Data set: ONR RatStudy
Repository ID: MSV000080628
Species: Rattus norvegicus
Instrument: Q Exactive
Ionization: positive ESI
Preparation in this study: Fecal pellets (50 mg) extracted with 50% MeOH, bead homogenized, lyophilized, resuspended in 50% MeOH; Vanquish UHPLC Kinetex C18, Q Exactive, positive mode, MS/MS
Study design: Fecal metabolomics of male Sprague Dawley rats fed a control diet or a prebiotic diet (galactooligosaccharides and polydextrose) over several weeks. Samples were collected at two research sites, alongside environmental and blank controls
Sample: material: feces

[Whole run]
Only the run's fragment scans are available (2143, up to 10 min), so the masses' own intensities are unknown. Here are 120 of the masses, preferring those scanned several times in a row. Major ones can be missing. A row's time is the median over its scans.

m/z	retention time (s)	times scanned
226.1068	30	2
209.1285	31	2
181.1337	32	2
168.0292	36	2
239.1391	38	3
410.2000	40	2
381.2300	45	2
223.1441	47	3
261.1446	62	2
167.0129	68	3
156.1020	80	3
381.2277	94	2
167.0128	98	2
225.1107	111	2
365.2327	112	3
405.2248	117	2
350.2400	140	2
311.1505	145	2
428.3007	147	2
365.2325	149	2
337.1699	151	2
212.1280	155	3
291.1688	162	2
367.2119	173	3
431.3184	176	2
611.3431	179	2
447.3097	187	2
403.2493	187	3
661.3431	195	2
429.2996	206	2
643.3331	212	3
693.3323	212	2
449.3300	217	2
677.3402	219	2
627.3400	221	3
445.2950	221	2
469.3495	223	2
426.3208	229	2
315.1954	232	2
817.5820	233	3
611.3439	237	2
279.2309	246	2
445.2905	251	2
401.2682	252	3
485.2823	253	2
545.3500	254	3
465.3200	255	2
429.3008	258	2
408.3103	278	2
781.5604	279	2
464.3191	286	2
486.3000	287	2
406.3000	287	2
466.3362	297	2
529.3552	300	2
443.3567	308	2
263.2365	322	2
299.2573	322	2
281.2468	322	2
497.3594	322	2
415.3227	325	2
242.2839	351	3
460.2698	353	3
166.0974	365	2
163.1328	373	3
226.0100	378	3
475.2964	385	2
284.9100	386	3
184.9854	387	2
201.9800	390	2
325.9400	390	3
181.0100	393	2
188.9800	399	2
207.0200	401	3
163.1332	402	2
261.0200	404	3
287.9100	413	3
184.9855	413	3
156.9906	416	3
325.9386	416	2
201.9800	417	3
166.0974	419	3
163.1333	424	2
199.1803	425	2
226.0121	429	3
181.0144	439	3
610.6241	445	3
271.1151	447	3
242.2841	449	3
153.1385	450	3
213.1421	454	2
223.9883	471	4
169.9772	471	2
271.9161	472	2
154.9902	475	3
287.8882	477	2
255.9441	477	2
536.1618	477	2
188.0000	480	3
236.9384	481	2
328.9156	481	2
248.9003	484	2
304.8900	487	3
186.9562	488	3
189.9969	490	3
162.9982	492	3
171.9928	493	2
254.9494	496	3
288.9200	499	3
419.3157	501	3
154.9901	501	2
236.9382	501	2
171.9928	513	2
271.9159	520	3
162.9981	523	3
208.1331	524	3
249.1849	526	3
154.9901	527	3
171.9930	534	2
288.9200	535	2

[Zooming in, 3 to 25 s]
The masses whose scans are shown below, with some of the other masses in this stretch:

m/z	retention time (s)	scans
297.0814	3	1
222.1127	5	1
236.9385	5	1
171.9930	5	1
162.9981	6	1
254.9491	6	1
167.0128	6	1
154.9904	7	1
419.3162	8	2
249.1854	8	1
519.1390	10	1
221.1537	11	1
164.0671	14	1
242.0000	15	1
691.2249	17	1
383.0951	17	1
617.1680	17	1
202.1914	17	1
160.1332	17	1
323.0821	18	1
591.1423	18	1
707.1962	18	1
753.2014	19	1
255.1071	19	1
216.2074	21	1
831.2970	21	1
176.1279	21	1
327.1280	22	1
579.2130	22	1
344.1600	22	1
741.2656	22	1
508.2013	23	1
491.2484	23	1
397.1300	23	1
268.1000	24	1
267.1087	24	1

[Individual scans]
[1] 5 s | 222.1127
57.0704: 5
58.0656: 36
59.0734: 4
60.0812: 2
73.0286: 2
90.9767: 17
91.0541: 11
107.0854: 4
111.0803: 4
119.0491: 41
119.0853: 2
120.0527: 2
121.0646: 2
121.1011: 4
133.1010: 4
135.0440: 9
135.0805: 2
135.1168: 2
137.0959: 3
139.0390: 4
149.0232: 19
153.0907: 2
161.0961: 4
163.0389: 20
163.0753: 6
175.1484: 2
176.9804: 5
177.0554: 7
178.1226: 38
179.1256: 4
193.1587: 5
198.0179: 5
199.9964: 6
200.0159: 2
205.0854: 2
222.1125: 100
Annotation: Composition C12H16NO3+; not identified further. (p = 1.00).
Structure candidates for C12H16NO3 [M]+, most likely first:
  C[N+](C)(C)CC(=O)c1ccc(C(=O)O)cc1 (in silico), p=9%
  C[N+](C)(C)C(C(=O)O)C(=O)c1ccccc1 (in silico), p=7%
  none of these, p=84%
Annotated peaks:
  222.1125 = C12H16NO3+ precursor
  205.0854 = C12H13O3+ (NH3 lost)
  178.1226 = C11H16NO+ (CO2 lost)
  177.0554 = C10H9O3+ (C2H7N lost)
  163.0753 = C10H11O2+ (C2H5NO lost)
  163.0389 = C9H7O3+ (C3H9N lost)
  161.0961 = C11H13O+ (CH3NO2 lost)
  153.0907 = C9H13O2+ (C3H3NO lost)
  149.0232 = C8H5O3+ (C4H11N lost)
  139.0390 = C7H7O3+ (C5H9N lost)
  137.0959 = C9H13O+ (C3H3NO2 lost)
  135.1168 = C10H15+ (C2HNO3 lost)
  135.0805 = C9H11O+ (C3H5NO2 lost)
  135.0440 = C8H7O2+ (C4H9NO lost)
  133.1010 = C10H13+ (C2H3NO3 lost)
  121.1011 = C9H13+
  121.0646 = C8H9O+
  119.0853 = C9H11+
  119.0491 = C8H7O+
  111.0803 = C7H11O+
  107.0854 = C8H11+
  91.0541 = C7H7+
  73.0286 = C3H5O2+
  60.0812 = C3H10N+
  58.0656 = C3H8N+
  57.0704 = C4H9+

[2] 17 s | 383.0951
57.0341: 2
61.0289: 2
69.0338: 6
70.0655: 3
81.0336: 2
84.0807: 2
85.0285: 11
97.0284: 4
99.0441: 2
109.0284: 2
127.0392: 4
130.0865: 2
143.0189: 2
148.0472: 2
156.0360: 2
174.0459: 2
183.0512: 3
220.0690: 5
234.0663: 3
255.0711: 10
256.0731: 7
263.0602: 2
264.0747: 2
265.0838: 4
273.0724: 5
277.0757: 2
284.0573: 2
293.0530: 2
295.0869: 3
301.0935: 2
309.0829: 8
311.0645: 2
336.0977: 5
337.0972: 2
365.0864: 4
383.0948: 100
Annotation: Mass differences fit H2O to 365.0864. Small ions: 85.0285 C4H5O2+, 84.0807 C5H10N+, 70.0655 C4H8N+, 69.0338 C4H5O+, 61.0289 C2H5O2+, 57.0341 C3H5O+. Ranked ion formulas (unconfirmed): C11H20N4O9P+, score 0.19. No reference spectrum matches.

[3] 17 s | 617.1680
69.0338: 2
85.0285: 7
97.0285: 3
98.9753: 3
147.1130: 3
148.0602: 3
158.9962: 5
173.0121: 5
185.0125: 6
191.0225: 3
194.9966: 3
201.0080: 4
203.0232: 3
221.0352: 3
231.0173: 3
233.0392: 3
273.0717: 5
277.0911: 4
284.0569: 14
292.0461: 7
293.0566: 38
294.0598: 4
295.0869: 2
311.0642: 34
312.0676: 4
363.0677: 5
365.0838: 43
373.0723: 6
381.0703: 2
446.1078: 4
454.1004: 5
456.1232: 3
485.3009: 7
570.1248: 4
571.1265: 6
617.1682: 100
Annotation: Likely formula C21H38O18 ([M+K]+, ion C21H38KO18+). Another ion of the same compound would help confirm this. (p = 0.76).
Annotated peaks:
  617.1682 = C21H38KO18+ precursor
  571.1265 = C19H32KO17+ (C2H6O lost)
  446.1078 = C18H22O13+•
  373.0723 = C10H22KO12+
  365.0838 = C12H22KO10+
  363.0677 = C12H20KO10+
  295.0869 = C20H16K+
  293.0566 = C16H14KO3+
  277.0911 = C11H17O8+
  273.0717 = C10H18KO6+
  221.0352 = C13H10KO+
  97.0285 = C5H5O2+
  85.0285 = C4H5O2+
  69.0338 = C4H5O+

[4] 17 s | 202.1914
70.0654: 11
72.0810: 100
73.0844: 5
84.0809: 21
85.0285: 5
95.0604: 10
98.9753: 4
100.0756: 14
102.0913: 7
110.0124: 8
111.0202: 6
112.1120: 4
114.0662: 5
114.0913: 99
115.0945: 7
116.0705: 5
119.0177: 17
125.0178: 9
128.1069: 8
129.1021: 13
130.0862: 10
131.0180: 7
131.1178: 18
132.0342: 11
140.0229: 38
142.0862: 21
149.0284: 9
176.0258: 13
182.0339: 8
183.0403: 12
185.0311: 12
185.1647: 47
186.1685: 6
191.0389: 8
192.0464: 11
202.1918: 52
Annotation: Likely formula C10H23N3O ([M+H]+, ion C10H24N3O+). (p = 0.94).
Structure candidates for C10H23N3O [M+H]+, most likely first:
  N-[4-(4-aminobutylamino)butyl]acetamide, CC(=O)NCCCCNCCCCN, p=19%
  N-[3-(4-aminobutylamino)propyl]propanamide, CCC(=O)NCCCNCCCCN (in silico), p=9%
  none of these, p=72%
Annotated peaks:
  202.1918 = C10H24N3O+ precursor
  185.1647 = C10H21N2O+ (NH3 lost)
  131.1178 = C6H15N2O+ (C4H9N lost)
  129.1021 = C6H13N2O+ (C4H11N lost)
  128.1069 = C7H14NO+ (C3H10N2 lost)
  114.0913 = C6H12NO+ (C4H12N2 lost)
  112.1120 = C7H14N+ (C3H10N2O lost)
  102.0913 = C5H12NO+
  100.0756 = C5H10NO+
  95.0604 = C5H7N2+
  84.0809 = C5H10N+
  72.0810 = C4H10N+
  70.0654 = C4H8N+

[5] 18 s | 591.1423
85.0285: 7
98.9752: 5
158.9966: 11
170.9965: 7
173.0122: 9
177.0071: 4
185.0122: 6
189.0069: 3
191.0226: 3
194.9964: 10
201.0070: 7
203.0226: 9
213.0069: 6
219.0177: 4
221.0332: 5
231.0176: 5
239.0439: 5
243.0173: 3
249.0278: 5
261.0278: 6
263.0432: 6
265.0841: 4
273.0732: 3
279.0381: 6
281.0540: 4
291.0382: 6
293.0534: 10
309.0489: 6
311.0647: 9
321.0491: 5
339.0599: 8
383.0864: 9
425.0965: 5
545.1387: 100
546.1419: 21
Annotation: Mass differences fit CH2O2 to 545.1387. Small ions: 85.0285 C4H5O2+. Ranked ion formulas (unconfirmed): C30H27N2O9S+, score 0.09. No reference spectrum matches.

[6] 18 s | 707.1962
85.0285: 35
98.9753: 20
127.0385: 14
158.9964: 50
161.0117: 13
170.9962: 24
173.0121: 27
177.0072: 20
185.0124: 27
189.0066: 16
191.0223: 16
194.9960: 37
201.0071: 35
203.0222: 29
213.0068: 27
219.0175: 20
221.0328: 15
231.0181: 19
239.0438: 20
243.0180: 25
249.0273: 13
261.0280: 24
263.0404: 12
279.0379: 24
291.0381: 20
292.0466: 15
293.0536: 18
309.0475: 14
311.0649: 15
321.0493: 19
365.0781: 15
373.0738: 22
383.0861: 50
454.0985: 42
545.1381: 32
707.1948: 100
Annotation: Small ions: 85.0285 C4H5O2+. No formula scored well. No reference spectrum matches.

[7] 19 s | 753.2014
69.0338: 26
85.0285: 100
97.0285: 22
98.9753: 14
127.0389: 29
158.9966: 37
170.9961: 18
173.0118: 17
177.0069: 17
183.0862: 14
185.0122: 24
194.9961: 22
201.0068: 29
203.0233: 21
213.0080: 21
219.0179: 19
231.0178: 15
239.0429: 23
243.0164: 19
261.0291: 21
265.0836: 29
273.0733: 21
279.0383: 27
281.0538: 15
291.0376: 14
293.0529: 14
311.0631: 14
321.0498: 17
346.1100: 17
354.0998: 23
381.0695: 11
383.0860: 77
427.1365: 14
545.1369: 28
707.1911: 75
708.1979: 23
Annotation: Small ions: 85.0285 C4H5O2+, 69.0338 C4H5O+. No formula scored well. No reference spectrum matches.

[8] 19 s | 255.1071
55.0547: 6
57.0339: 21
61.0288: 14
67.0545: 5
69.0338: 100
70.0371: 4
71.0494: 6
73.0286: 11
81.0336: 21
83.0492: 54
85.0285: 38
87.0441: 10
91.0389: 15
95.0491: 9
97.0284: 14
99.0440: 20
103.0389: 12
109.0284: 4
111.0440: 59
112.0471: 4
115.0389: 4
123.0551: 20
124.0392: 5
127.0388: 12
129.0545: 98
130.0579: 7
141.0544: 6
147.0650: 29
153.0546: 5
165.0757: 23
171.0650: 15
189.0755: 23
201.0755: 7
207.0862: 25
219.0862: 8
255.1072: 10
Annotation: Likely formula C9H18O8 ([M+H]+, ion C9H19O8+). (p = 0.95).
Structure candidates for C9H18O8 [M+H]+, most likely first:
  O=C(CCO)OCC(O)C(O)C(O)C(O)CO (in silico), p=10%
  CC(O)C(=O)OCC(O)C(O)C(O)C(O)CO, p=7%
  CC(OCC(O)C(O)C(O)C(O)CO)C(=O)O, p=4%
  OCC(O)C(O)C1OC(CO)C(O)C(O)C1O, p=3%
  none of these, p=76%
Annotated peaks:
  255.1072 = C9H19O8+ precursor
  219.0862 = C9H15O6+ (2 H2O lost)
  207.0862 = C8H15O6+ (CH4O2 lost)
  201.0755 = C9H13O5+ (3 H2O lost)
  189.0755 = C8H13O5+
  171.0650 = C8H11O4+
  165.0757 = C6H13O5+ (C3H6O3 lost)
  153.0546 = C8H9O3+
  147.0650 = C6H11O4+
  141.0544 = C7H9O3+
  129.0545 = C6H9O3+
  127.0388 = C6H7O3+
  115.0389 = C5H7O3+
  111.0440 = C6H7O2+
  109.0284 = C6H5O2+
  103.0389 = C4H7O3+
  99.0440 = C5H7O2+
  97.0284 = C5H5O2+
  95.0491 = C6H7O+
  91.0389 = C3H7O3+
  87.0441 = C4H7O2+
  85.0285 = C4H5O2+
  83.0492 = C5H7O+
  81.0336 = C5H5O+
  73.0286 = C3H5O2+
  71.0494 = C4H7O+
  69.0338 = C4H5O+
  67.0545 = C5H7+
  61.0288 = C2H5O2+
  57.0339 = C3H5O+
  55.0547 = C4H7+

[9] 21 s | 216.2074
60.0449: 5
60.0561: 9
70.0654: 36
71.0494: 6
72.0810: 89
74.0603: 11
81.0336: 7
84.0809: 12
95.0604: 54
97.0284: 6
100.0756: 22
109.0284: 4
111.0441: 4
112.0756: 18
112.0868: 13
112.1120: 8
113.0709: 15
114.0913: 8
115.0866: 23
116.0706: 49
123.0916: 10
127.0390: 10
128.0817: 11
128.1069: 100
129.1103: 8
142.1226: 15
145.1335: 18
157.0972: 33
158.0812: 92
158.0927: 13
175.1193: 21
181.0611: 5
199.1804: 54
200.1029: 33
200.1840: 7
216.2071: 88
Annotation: Likely formula C11H25N3O ([M+H]+, ion C11H26N3O+). (p = 0.91). Class: Carboximidic acids and derivatives.
Annotated peaks:
  216.2071 = C11H26N3O+ precursor
  199.1804 = C11H23N2O+ (NH3 lost)
  145.1335 = C7H17N2O+ (C4H9N lost)
  142.1226 = C8H16NO+ (C3H10N2 lost)
  128.1069 = C7H14NO+ (C4H12N2 lost)
  115.0866 = C5H11N2O+
  114.0913 = C6H12NO+
  113.0709 = C5H9N2O+
  112.1120 = C7H14N+
  112.0868 = C5H10N3+
  112.0756 = C6H10NO+
  100.0756 = C5H10NO+
  95.0604 = C5H7N2+
  84.0809 = C5H10N+
  81.0336 = C5H5O+
  74.0603 = C3H8NO+
  72.0810 = C4H10N+
  71.0494 = C4H7O+
  70.0654 = C4H8N+
  60.0449 = C2H6NO+

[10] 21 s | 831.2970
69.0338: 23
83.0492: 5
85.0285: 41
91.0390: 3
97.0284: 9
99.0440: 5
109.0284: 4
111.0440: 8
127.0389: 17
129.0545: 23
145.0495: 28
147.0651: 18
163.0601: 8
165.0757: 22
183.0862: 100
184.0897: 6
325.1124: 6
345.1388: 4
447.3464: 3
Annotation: Likely formula C30H54O26 ([M+H]+, ion C30H55O26+). (p = 0.74).
Annotated peaks:
  325.1124 = C12H21O10+
  183.0862 = C6H15O6+
  165.0757 = C6H13O5+
  163.0601 = C6H11O5+
  147.0651 = C6H11O4+
  145.0495 = C6H9O4+
  129.0545 = C6H9O3+
  127.0389 = C6H7O3+
  111.0440 = C6H7O2+
  109.0284 = C6H5O2+
  99.0440 = C5H7O2+
  97.0284 = C5H5O2+
  85.0285 = C4H5O2+
  83.0492 = C5H7O+
  69.0338 = C4H5O+

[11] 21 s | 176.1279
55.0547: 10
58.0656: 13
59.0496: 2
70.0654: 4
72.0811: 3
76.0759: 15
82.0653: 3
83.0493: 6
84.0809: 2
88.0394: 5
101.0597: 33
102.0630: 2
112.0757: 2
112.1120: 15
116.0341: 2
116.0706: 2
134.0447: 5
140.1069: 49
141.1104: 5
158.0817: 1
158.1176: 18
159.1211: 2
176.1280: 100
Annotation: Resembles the [M+H]+ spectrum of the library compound (CC(CO)NCCCC(=O)O, m/z 162.1125); the precursor differs by +CH2. That gives C8H17NO3 ([M+H]+). The link is tentative.
Annotated peaks:
  176.1280 = C8H18NO3+ precursor
  158.1176 = C8H16NO2+ (H2O lost)
  140.1069 = C8H14NO+ (2 H2O lost)
  112.1120 = C7H14N+ (CH2O2 + H2O lost)
  101.0597 = C5H9O2+ (C3H9NO lost)
  83.0493 = C5H7O+
  76.0759 = C3H10NO+
  72.0811 = C4H10N+
  58.0656 = C3H8N+

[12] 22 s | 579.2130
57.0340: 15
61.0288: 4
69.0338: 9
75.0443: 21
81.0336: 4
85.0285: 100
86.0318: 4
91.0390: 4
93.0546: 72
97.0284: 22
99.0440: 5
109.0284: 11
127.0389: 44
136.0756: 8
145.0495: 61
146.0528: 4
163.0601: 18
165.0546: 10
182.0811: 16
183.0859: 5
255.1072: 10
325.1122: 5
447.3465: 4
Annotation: Elutes with scan 3, and the two masses fit one molecule, C21H38O18, as [M+K]+ there and [M+H]+ here. That would make the ion C21H39O18+.
Annotated peaks:
  325.1122 = C12H21O10+
  255.1072 = C9H19O8+
  165.0546 = C9H9O3+
  163.0601 = C6H11O5+
  145.0495 = C6H9O4+
  127.0389 = C6H7O3+
  109.0284 = C6H5O2+
  99.0440 = C5H7O2+
  97.0284 = C5H5O2+
  93.0546 = C3H9O3+
  91.0390 = C3H7O3+
  85.0285 = C4H5O2+
  75.0443 = C3H7O2+
  69.0338 = C4H5O+
  57.0340 = C3H5O+

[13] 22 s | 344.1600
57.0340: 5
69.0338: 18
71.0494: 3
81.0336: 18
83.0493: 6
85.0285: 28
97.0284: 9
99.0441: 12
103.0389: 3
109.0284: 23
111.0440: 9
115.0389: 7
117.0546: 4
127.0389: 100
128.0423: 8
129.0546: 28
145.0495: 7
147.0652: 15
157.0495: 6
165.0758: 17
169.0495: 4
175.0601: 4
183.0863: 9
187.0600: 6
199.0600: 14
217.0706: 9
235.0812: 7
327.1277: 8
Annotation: Small ions: 115.0389 C5H7O3+, 85.0285 C4H5O2+, 69.0338 C4H5O+. No formula scored well. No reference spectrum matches.

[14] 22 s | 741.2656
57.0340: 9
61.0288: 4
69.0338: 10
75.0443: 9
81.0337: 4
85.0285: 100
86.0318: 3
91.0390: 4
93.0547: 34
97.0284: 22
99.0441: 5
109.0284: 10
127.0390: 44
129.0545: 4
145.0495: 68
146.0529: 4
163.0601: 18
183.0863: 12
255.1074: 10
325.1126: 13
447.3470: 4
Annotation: Small ions: 93.0547 C3H9O3+, 85.0285 C4H5O2+, 75.0443 C3H7O2+, 69.0338 C4H5O+, 57.0340 C3H5O+. Ranked ion formulas (unconfirmed): C28H45N4O19+, score 0.10. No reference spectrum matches.

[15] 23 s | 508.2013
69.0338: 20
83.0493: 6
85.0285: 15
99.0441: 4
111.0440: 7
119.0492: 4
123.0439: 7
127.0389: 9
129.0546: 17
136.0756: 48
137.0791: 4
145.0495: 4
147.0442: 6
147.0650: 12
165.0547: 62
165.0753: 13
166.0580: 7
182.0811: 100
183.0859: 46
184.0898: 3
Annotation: Ranked ion formulas (unconfirmed): C21H34NO13+, score 0.59. The first would be C21H30O13 as [M+NH4]+. Under C21H34NO13+: assigned ions: 182.0811 C9H12NO3+, 165.0753 C6H13O5+, 165.0547 C9H9O3+, 147.0650 C6H11O4+, 147.0442 C9H7O2+, 145.0495 C6H9O4+, 129.0546 C6H9O3+, 127.0389 C6H7O3+, 123.0439 C7H7O2+, 119.0492 C8H7O+, 111.0440 C6H7O2+, 85.0285 C4H5O2+, 83.0493 C5H7O+, 69.0338 C4H5O+. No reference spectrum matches.

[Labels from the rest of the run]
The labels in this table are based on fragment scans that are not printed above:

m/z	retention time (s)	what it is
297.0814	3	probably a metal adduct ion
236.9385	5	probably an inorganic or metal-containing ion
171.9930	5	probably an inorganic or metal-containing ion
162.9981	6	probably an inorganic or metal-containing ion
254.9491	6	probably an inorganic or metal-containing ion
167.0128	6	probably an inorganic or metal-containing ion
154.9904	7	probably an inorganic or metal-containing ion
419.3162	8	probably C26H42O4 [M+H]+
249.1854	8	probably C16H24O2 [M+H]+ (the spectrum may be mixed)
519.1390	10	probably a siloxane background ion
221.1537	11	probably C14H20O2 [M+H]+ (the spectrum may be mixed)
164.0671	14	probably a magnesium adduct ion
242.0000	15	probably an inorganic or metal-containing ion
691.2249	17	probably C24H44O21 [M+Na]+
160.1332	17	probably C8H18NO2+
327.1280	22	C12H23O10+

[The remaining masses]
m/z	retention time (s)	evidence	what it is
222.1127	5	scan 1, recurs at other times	C12H16NO3+ (perhaps background, or a peak's tail)
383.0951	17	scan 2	unlabelled
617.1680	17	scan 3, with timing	probably [M+K]+ of the molecule that gives 579.2130 (C21H38O18)
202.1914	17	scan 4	probably C10H23N3O [M+H]+
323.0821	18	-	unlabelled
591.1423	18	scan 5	unlabelled
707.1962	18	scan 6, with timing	probably [M+K]+ of the molecule that gives 691.2249 (C24H44O21)
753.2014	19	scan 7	unlabelled
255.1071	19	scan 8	probably C9H18O8 [M+H]+
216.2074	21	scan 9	probably C11H25N3O [M+H]+
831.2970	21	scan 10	probably C30H54O26 [M+H]+
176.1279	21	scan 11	probably C8H17NO3 [M+H]+
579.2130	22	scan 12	probably C21H38O18 [M+H]+
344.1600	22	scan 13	unlabelled
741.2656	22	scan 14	unlabelled
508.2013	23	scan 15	unlabelled
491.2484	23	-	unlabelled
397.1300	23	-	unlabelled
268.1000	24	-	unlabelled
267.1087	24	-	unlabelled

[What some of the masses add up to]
- At 17 s, 2 masses probably come from one molecule, C24H44O21: 691.2249 [M+Na]+ and 707.1962 [M+K]+.
- At 22 s, 2 masses probably come from one molecule, C21H38O18: 579.2130 [M+H]+ and 617.1680 [M+K]+.